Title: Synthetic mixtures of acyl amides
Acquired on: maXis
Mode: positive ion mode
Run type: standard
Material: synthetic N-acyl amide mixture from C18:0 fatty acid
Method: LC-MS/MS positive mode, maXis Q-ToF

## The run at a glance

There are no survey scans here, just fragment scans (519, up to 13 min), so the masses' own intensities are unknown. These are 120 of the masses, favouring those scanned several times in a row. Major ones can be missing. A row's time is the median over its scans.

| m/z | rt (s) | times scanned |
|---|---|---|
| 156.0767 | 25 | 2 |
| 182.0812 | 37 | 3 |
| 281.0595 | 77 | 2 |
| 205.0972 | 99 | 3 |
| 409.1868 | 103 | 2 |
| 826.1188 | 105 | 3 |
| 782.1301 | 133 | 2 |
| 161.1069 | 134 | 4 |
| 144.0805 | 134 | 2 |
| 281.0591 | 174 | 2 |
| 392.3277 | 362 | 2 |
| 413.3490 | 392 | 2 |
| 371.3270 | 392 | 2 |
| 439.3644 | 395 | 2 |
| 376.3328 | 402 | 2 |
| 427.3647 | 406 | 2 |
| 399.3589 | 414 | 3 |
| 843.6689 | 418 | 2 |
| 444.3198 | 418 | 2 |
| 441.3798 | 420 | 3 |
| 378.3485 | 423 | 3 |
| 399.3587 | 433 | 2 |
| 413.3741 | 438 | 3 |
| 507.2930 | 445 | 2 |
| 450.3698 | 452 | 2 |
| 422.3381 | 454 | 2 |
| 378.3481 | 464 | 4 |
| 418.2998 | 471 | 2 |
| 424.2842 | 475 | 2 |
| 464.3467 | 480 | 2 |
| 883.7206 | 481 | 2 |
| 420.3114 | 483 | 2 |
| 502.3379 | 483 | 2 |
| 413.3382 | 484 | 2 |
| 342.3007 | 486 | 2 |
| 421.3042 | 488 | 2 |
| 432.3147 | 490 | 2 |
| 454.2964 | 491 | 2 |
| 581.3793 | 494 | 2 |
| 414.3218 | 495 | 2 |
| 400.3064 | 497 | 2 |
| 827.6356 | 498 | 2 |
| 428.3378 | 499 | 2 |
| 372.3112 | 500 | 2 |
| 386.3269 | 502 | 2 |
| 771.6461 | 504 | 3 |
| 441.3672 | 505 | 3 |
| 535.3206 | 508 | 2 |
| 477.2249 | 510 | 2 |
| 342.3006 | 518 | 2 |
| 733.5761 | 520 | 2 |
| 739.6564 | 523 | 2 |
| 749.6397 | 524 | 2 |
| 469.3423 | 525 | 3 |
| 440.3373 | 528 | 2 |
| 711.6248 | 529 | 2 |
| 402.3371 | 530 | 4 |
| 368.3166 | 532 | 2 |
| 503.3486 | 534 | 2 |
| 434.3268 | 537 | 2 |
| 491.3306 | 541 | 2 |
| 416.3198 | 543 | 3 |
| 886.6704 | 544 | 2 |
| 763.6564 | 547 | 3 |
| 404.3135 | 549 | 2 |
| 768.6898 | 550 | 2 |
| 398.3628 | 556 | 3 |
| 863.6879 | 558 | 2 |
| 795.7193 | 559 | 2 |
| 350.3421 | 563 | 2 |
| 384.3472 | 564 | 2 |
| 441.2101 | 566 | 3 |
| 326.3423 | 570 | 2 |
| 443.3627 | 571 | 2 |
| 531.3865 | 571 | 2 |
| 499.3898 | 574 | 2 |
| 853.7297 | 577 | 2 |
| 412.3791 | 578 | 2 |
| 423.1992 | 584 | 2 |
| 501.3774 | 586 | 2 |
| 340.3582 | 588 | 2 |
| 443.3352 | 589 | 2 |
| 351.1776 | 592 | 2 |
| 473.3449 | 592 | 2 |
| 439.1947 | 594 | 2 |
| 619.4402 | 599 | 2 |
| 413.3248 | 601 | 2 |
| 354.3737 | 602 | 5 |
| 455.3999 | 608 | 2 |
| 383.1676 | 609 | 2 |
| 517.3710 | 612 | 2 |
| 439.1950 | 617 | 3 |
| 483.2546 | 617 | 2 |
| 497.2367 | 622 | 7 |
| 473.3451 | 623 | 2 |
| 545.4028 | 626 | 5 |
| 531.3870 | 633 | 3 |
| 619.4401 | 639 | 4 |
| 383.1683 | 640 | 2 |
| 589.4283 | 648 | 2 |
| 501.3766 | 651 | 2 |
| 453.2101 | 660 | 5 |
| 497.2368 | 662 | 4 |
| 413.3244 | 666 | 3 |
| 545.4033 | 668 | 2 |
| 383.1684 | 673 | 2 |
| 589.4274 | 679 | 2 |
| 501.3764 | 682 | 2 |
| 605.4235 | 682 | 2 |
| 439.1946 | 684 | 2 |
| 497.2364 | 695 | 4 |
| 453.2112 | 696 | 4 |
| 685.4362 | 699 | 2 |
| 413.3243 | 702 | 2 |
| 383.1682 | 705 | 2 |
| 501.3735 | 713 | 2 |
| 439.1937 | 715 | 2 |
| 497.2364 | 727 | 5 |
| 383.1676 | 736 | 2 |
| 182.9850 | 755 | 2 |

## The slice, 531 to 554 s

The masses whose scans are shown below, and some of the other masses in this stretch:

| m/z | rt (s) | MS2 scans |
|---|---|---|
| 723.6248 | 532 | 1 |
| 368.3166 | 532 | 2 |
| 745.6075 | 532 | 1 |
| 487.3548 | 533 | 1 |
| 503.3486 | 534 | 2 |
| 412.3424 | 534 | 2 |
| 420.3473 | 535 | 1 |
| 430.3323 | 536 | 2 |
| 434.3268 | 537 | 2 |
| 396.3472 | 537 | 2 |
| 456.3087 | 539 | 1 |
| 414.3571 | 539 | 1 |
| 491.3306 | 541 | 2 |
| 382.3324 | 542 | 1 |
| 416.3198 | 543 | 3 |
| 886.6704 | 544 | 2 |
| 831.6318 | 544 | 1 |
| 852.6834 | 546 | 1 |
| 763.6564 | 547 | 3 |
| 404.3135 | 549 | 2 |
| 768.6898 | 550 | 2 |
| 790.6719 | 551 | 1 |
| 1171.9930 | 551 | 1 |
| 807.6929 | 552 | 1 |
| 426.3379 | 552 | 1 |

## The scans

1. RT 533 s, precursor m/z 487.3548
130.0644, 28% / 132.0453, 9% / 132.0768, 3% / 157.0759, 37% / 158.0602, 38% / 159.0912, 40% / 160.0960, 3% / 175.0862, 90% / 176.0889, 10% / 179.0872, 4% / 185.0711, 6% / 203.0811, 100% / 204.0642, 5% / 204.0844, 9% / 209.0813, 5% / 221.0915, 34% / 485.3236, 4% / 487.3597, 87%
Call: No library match. No formula scored well. Low-mass fragments fit 159.0912 C10H11N2+, 157.0759 C10H9N2+, 130.0644 C9H8N+. Often a marker: 159.0912 (tryptophan immonium), 130.0644 (indole methylene); isomers are possible.

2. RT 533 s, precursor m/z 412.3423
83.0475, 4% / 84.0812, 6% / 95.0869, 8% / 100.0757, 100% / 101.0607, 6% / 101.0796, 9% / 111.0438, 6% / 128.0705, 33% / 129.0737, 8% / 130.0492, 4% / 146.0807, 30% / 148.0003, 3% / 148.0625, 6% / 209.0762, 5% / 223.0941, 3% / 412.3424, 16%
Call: Composition C24H46NO4+; not identified further. (p = 0.93). Likely class: Carboxylic acids and derivatives.
Peaks: m/z 84.0812 C5H10N+; m/z 100.0757 C5H10NO+; m/z 111.0438 C6H7O2+; m/z 128.0705 C6H10NO2+; m/z 130.0492 C5H8NO3+; m/z 146.0807 C6H12NO3+; m/z 412.3424 C24H46NO4+ precursor

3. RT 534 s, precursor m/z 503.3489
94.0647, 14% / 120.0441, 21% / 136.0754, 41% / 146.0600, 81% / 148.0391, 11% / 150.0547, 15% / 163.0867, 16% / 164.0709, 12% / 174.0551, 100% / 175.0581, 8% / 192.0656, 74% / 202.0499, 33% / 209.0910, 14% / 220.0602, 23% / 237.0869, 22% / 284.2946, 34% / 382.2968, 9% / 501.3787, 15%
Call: C29H47N2O5+; most likely C29H46N2O5 as [M+H]+. No structure assigned. (p = 0.85).
Ranked candidates for C29H46N2O5 [M+H]+: CCCCCCCCCCCCCCCCCC(=O)NC(CC(=O)c1ccccc1NC=O)C(=O)O (in silico): 19%; not listed: 81%
Peaks: m/z 94.0647 C6H8N+; m/z 120.0441 C7H6NO+; m/z 136.0754 C8H10NO+; m/z 146.0600 C9H8NO+; m/z 148.0391 C8H6NO2+; m/z 150.0547 C8H8NO2+; m/z 163.0867 C9H11N2O+; m/z 164.0709 C9H10NO2+; m/z 174.0551 C10H8NO2+; m/z 192.0656 C10H10NO3+; m/z 202.0499 C11H8NO3+; m/z 209.0910 C10H13N2O3+; m/z 220.0602 C11H10NO4+; m/z 237.0869 C11H13N2O4+; m/z 284.2946 C18H38NO+

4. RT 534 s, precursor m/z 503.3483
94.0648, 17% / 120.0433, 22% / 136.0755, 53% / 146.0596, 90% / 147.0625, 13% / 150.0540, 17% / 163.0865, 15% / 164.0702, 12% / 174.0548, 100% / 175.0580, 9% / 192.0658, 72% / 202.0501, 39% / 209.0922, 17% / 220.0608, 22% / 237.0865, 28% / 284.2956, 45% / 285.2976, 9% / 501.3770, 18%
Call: C29H47N2O5+; most likely C29H46N2O5 as [M+H]+. No structure assigned. (p = 0.85).
Ranked candidates for C29H46N2O5 [M+H]+: CCCCCCCCCCCCCCCCCC(=O)NC(CC(=O)c1ccccc1NC=O)C(=O)O (in silico): 19%; not listed: 81%
Peaks: m/z 94.0648 C6H8N+; m/z 120.0433 C7H6NO+; m/z 136.0755 C8H10NO+; m/z 146.0596 C9H8NO+; m/z 150.0540 C8H8NO2+; m/z 163.0865 C9H11N2O+; m/z 164.0702 C9H10NO2+; m/z 174.0548 C10H8NO2+; m/z 192.0658 C10H10NO3+; m/z 202.0501 C11H8NO3+; m/z 209.0922 C10H13N2O3+; m/z 220.0608 C11H10NO4+; m/z 237.0865 C11H13N2O4+

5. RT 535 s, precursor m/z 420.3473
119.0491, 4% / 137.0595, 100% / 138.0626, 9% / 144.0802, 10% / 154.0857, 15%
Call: Putatively C18 0 N-Acyl Dopamine (C26H45NO3, [M+H]+): CCCCCCCCCCCCCCCCCC(=O)NCCc1ccc(O)c(O)c1 The spectrum does not place double bonds or branches.
Peaks: m/z 119.0491 C8H7O+; m/z 137.0595 C8H9O2+; m/z 144.0802 C10H10N+; m/z 154.0857 C8H12NO2+

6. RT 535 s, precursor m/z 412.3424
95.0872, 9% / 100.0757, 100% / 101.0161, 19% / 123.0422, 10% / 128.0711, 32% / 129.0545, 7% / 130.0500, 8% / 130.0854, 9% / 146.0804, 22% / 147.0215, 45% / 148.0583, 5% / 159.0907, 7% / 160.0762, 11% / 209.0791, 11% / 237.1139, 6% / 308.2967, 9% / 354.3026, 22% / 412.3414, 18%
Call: Composition C24H46NO4+; not identified further. (p = 0.95). Likely class: Carboxylic acids and derivatives.
Peaks: m/z 100.0757 C5H10NO+; m/z 128.0711 C6H10NO2+; m/z 129.0545 C6H9O3+; m/z 130.0500 C5H8NO3+; m/z 130.0854 C6H12NO2+; m/z 146.0804 C6H12NO3+; m/z 160.0762 C10H10NO+; m/z 412.3414 C24H46NO4+ precursor

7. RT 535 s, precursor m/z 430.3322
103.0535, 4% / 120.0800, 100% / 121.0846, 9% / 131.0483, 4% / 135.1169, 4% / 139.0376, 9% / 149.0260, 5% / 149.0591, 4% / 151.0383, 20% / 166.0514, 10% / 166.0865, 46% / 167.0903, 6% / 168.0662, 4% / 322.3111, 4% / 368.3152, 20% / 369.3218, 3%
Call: C27H44NO3+; most likely C27H43NO3 as [M+H]+. No structure assigned. (p = 0.95). Likely class: Carboxylic acids and derivatives.
Peaks: m/z 120.0800 C8H10N+; m/z 135.1169 C10H15+; m/z 139.0376 C7H7O3+; m/z 149.0591 C9H9O2+; m/z 151.0383 C8H7O3+; m/z 166.0865 C9H12NO2+

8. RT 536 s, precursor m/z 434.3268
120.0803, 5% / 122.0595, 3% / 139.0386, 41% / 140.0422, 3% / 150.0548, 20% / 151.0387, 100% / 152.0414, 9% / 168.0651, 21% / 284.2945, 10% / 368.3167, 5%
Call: Composition C26H44NO4+; not identified further. (p = 0.96).
Peaks: m/z 120.0803 C8H10N+; m/z 139.0386 C7H7O3+; m/z 150.0548 C8H8NO2+; m/z 151.0387 C8H7O3+; m/z 168.0651 C8H10NO3+; m/z 284.2945 C18H38NO+

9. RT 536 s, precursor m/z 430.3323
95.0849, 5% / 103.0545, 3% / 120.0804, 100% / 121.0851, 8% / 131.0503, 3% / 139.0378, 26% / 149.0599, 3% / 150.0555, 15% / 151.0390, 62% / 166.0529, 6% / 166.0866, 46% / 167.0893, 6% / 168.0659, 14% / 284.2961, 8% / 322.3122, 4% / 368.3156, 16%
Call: Composition C27H44NO3+; not identified further. (p = 1.00).
Peaks: m/z 95.0849 C7H11+; m/z 120.0804 C8H10N+; m/z 139.0378 C7H7O3+; m/z 150.0555 C8H8NO2+; m/z 151.0390 C8H7O3+; m/z 166.0866 C9H12NO2+; m/z 168.0659 C8H10NO3+

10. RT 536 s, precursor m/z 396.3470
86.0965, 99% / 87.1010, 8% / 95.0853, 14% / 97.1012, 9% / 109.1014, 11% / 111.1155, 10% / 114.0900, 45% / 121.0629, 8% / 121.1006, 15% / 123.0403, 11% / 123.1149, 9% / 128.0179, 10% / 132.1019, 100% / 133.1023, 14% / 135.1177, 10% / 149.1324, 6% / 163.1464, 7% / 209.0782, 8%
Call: Likely the lipid FA 18:1 amide of leucine (C24H45NO3, [M+H]+). (p = 0.76).
Peaks: m/z 86.0965 C5H12N+; m/z 95.0853 C7H11+; m/z 97.1012 C7H13+; m/z 109.1014 C8H13+; m/z 111.1155 C8H15+; m/z 121.1006 C9H13+; m/z 132.1019 C6H14NO2+; m/z 149.1324 C11H17+

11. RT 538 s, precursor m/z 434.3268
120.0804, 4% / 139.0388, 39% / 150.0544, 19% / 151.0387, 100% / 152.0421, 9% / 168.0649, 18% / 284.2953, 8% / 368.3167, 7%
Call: Composition C26H44NO4+; not identified further. (p = 0.96).
Peaks: m/z 120.0804 C8H10N+; m/z 139.0388 C7H7O3+; m/z 150.0544 C8H8NO2+; m/z 151.0387 C8H7O3+; m/z 168.0649 C8H10NO3+

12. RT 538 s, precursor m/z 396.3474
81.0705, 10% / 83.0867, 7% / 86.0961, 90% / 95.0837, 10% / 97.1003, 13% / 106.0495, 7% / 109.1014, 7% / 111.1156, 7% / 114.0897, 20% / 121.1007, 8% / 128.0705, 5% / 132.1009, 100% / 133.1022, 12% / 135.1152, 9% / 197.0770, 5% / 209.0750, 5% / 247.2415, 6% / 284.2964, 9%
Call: A weak lead: FA 18:1 amide of norleucine, C24H45NO3, [M+H]+. (p = 0.52).
Peaks: m/z 81.0705 C6H9+; m/z 86.0961 C5H12N+; m/z 97.1003 C7H13+; m/z 106.0495 C3H8NO3+; m/z 109.1014 C8H13+; m/z 111.1156 C8H15+; m/z 121.1007 C9H13+; m/z 128.0705 C6H10NO2+; m/z 132.1009 C6H14NO2+; m/z 247.2415 C18H31+

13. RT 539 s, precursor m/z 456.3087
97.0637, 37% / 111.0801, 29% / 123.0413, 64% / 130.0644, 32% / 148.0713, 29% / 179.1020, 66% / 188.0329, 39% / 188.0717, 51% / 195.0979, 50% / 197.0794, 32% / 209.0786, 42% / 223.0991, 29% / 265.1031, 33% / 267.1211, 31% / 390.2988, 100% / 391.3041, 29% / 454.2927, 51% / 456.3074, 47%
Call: Composition C26H43NNaO4+; not identified further. This ion alone may not settle the call. (p = 0.94).
Peaks: m/z 97.0637 C6H9O+; m/z 111.0801 C7H11O+; m/z 130.0644 C9H8N+; m/z 195.0979 C9H16NaO3+; m/z 197.0794 C10H13O4+; m/z 209.0786 C9H14NaO4+; m/z 390.2988 C24H40NO3+ loss of C2H3NaO; m/z 456.3074 C26H43NNaO4+ precursor

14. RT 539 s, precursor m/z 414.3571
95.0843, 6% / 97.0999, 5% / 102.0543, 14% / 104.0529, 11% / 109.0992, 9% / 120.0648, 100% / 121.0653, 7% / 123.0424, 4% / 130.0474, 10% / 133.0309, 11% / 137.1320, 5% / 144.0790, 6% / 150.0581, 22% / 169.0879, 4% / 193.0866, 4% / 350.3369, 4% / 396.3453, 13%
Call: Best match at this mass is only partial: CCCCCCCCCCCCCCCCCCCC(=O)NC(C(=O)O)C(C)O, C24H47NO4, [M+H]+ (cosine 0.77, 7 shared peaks). Ranked ion formulas (unconfirmed): C24H48NO4+, score 0.84. The first would be C24H47NO4 as [M+H]+. If C24H48NO4+: assigned product ions: 396.3453 C24H46NO3+, 137.1320 C10H17+, 120.0648 C4H10NO3+, 102.0543 C4H8NO2+. Precursor loses H2O to 396.3453.

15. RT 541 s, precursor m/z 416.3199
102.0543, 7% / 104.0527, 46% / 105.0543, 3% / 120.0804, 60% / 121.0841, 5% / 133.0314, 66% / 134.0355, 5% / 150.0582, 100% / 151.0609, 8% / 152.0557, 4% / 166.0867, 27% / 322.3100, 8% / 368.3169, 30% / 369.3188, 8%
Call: Composition C23H46NO3S+; not identified further. (p = 1.00). Likely class: Carboxylic acids and derivatives.
Peaks: m/z 102.0543 C4H8NO2+; m/z 104.0527 C4H10NS+; m/z 120.0804 C8H10N+; m/z 133.0314 C5H9O2S+; m/z 150.0582 C5H12NO2S+; m/z 166.0867 C9H12NO2+; m/z 322.3100 C21H40NO+ loss of C2H6O2S

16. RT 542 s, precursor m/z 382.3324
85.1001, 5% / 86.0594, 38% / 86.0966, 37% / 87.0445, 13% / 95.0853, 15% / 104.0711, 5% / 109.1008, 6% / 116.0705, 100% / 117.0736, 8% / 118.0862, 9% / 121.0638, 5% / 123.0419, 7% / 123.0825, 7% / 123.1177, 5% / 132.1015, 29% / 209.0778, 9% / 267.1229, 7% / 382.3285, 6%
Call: C23H44NO3+; most likely C23H43NO3 as [M+H]+. No structure assigned. (p = 0.84).
Peaks: m/z 85.1001 C6H13+; m/z 86.0594 C4H8NO+; m/z 86.0966 C5H12N+; m/z 87.0445 C4H7O2+; m/z 95.0853 C7H11+; m/z 104.0711 C4H10NO2+; m/z 109.1008 C8H13+; m/z 116.0705 C5H10NO2+; m/z 118.0862 C5H12NO2+; m/z 121.0638 C8H9O+; m/z 132.1015 C6H14NO2+; m/z 382.3285 C23H44NO3+ precursor

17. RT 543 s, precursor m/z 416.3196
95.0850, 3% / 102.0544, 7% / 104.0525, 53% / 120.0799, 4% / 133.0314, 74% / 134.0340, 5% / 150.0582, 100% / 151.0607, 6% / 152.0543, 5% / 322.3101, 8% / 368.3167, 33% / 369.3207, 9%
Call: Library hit: C(CCCCCCCCCC)CCCCCCC(=O)NC(CCSC)C(=O)O; C23H45NO3S; [M+H]+. Chain, branch and double-bond positions are not determined.
Peaks: m/z 95.0850 C7H11+; m/z 102.0544 C4H8NO2+; m/z 104.0525 C4H10NS+; m/z 133.0314 C5H9O2S+; m/z 150.0582 C5H12NO2S+; m/z 322.3101 C21H40NO+ loss of C2H6O2S

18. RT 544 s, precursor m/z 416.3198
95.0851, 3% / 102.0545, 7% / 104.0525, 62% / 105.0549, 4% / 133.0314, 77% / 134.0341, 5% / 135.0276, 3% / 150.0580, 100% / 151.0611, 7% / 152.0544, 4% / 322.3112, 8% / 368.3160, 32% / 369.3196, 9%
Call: C23H45NO3S, [M+H]+, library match (level 2). SMILES CCCCCCCCCCCCCCCCCC(=O)NC(CCSC)C(=O)O The spectrum does not place double bonds or branches.
Peaks: m/z 95.0851 C7H11+; m/z 102.0545 C4H8NO2+; m/z 104.0525 C4H10NS+; m/z 133.0314 C5H9O2S+; m/z 150.0580 C5H12NO2S+; m/z 368.3160 C22H42NO3+ loss of CH4S

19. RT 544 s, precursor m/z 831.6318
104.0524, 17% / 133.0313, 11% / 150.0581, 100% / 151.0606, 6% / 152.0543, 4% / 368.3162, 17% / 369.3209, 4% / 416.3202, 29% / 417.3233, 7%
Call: Comes out with scan 17, and the two masses fit one molecule, C23H45NO3S, as [M+H]+ there and [2M+H]+ here. Going by this scan only: [2M+H]+ of C23H45NO3S; a weak lead is N-Stearoyl Methionine, CCCCCCCCCCCCCCCCCC(=O)NC(CCSC)C(=O)O or something close to it. (p = 0.51). Likely class: Carboxylic acids and derivatives. This ion alone may not settle the call.
Peaks: m/z 104.0524 C4H10NS+; m/z 133.0313 C5H9O2S+; m/z 150.0581 C5H12NO2S+; m/z 368.3162 C22H42NO3+; m/z 416.3202 C26H44N2S+•

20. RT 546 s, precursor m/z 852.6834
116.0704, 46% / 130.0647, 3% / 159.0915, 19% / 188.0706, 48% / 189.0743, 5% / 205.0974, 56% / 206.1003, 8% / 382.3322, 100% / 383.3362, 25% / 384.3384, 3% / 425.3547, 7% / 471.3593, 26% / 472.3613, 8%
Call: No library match. No formula scored well. Low-mass fragments fit 159.0915 C10H11N2+, 116.0704 C5H10NO2+. Often a marker: 159.0915 (tryptophan immonium); isomers are possible.

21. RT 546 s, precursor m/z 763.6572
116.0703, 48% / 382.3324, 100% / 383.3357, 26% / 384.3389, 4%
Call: Composition C46H87N2O6+; not identified further. (p = 0.98). Likely class: Carboxylic acids and derivatives.
Peaks: m/z 116.0703 C5H10NO2+; m/z 382.3324 C26H42N2+•

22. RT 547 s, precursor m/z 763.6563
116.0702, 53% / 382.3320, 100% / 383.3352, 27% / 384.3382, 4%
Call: Composition C46H87N2O6+; not identified further. (p = 0.98). Likely class: Carboxylic acids and derivatives.
Peaks: m/z 116.0702 C5H10NO2+; m/z 382.3320 C23H44NO3+

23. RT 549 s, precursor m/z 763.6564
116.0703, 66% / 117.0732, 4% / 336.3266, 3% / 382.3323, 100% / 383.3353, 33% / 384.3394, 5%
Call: Composition C46H87N2O6+; not identified further. (p = 0.98). Likely class: Carboxylic acids and derivatives.
Peaks: m/z 116.0703 C5H10NO2+; m/z 382.3323 C26H42N2+•

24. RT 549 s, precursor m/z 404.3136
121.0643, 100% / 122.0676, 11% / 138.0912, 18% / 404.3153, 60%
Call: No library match. No formula scored well. Low-mass fragments fit 138.0912 C8H12NO+, 121.0643 C8H9O+.

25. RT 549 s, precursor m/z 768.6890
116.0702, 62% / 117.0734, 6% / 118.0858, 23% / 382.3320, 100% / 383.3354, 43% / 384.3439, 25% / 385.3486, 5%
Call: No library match. No formula scored well. Low-mass fragments fit 118.0858 C5H12NO2+, 116.0702 C5H10NO2+.

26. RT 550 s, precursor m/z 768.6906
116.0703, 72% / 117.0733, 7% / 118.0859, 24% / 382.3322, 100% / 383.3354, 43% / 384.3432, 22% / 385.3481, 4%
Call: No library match. No formula scored well. Low-mass fragments fit 118.0859 C5H12NO2+, 116.0703 C5H10NO2+.

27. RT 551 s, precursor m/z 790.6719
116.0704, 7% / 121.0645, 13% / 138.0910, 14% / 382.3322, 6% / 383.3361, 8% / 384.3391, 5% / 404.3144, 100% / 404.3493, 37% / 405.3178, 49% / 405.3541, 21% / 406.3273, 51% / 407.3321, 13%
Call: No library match. No formula scored well. Low-mass fragments fit 138.0910 C8H12NO+, 121.0645 C8H9O+, 116.0704 C5H10NO2+.

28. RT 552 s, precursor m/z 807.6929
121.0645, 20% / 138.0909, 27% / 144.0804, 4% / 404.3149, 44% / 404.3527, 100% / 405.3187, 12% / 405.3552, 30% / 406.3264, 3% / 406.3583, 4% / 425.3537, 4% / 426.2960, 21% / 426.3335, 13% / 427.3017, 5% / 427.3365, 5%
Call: Possibly a dimer of the ion at 404.3527. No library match. No formula scored well. Low-mass fragments fit 138.0909 C8H12NO+, 121.0645 C8H9O+.

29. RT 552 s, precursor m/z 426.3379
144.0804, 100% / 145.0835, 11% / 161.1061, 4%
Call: Composition C28H44NO2+; not identified further. (p = 0.95). Likely class: Indoles and derivatives.
Peaks: m/z 144.0804 C10H10N+

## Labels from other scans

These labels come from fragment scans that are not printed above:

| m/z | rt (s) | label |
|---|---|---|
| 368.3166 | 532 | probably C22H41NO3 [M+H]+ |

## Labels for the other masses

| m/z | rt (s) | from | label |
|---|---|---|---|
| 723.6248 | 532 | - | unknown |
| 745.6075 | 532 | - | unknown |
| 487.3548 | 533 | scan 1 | unknown |
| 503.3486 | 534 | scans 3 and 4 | probably C29H46N2O5 [M+H]+ |
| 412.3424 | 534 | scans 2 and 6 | C24H46NO4+ |
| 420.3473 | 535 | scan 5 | putatively C18 0 N-Acyl Dopamine or an isomer, C26H45NO3 [M+H]+ |
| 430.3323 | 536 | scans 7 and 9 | probably C27H43NO3 [M+H]+ |
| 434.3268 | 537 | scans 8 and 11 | C26H44NO4+ |
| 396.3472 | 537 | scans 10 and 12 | likely FA 18:1 amide of leucine, C24H45NO3 [M+H]+ |
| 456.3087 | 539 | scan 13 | probably C26H43NNaO4+ |
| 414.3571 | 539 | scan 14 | unknown |
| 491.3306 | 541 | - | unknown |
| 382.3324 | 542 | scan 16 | probably C23H43NO3 [M+H]+ |
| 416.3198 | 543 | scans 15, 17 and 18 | putatively CCCCCCCCCCCCCCCCCC(=O)NC(CCSC)C(=O)O or an isomer, C23H45NO3S [M+H]+ |
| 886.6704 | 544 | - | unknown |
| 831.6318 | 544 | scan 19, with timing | tentatively N-Stearoyl Methionine or an isomer, C23H45NO3S [2M+H]+, though it may just be [2M+H]+ of the molecule that gives 416.3198 (putatively CCCCCCCCCCCCCCCCCC(=O)NC(CCSC)C(=O)O or an isomer) |
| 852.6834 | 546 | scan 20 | unknown |
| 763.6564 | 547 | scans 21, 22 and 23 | C46H87N2O6+ |
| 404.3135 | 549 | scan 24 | unknown |
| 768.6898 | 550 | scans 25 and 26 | unknown |
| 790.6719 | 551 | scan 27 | unknown |
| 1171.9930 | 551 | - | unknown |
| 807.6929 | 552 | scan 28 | unknown |
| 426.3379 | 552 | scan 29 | C28H44NO2+ |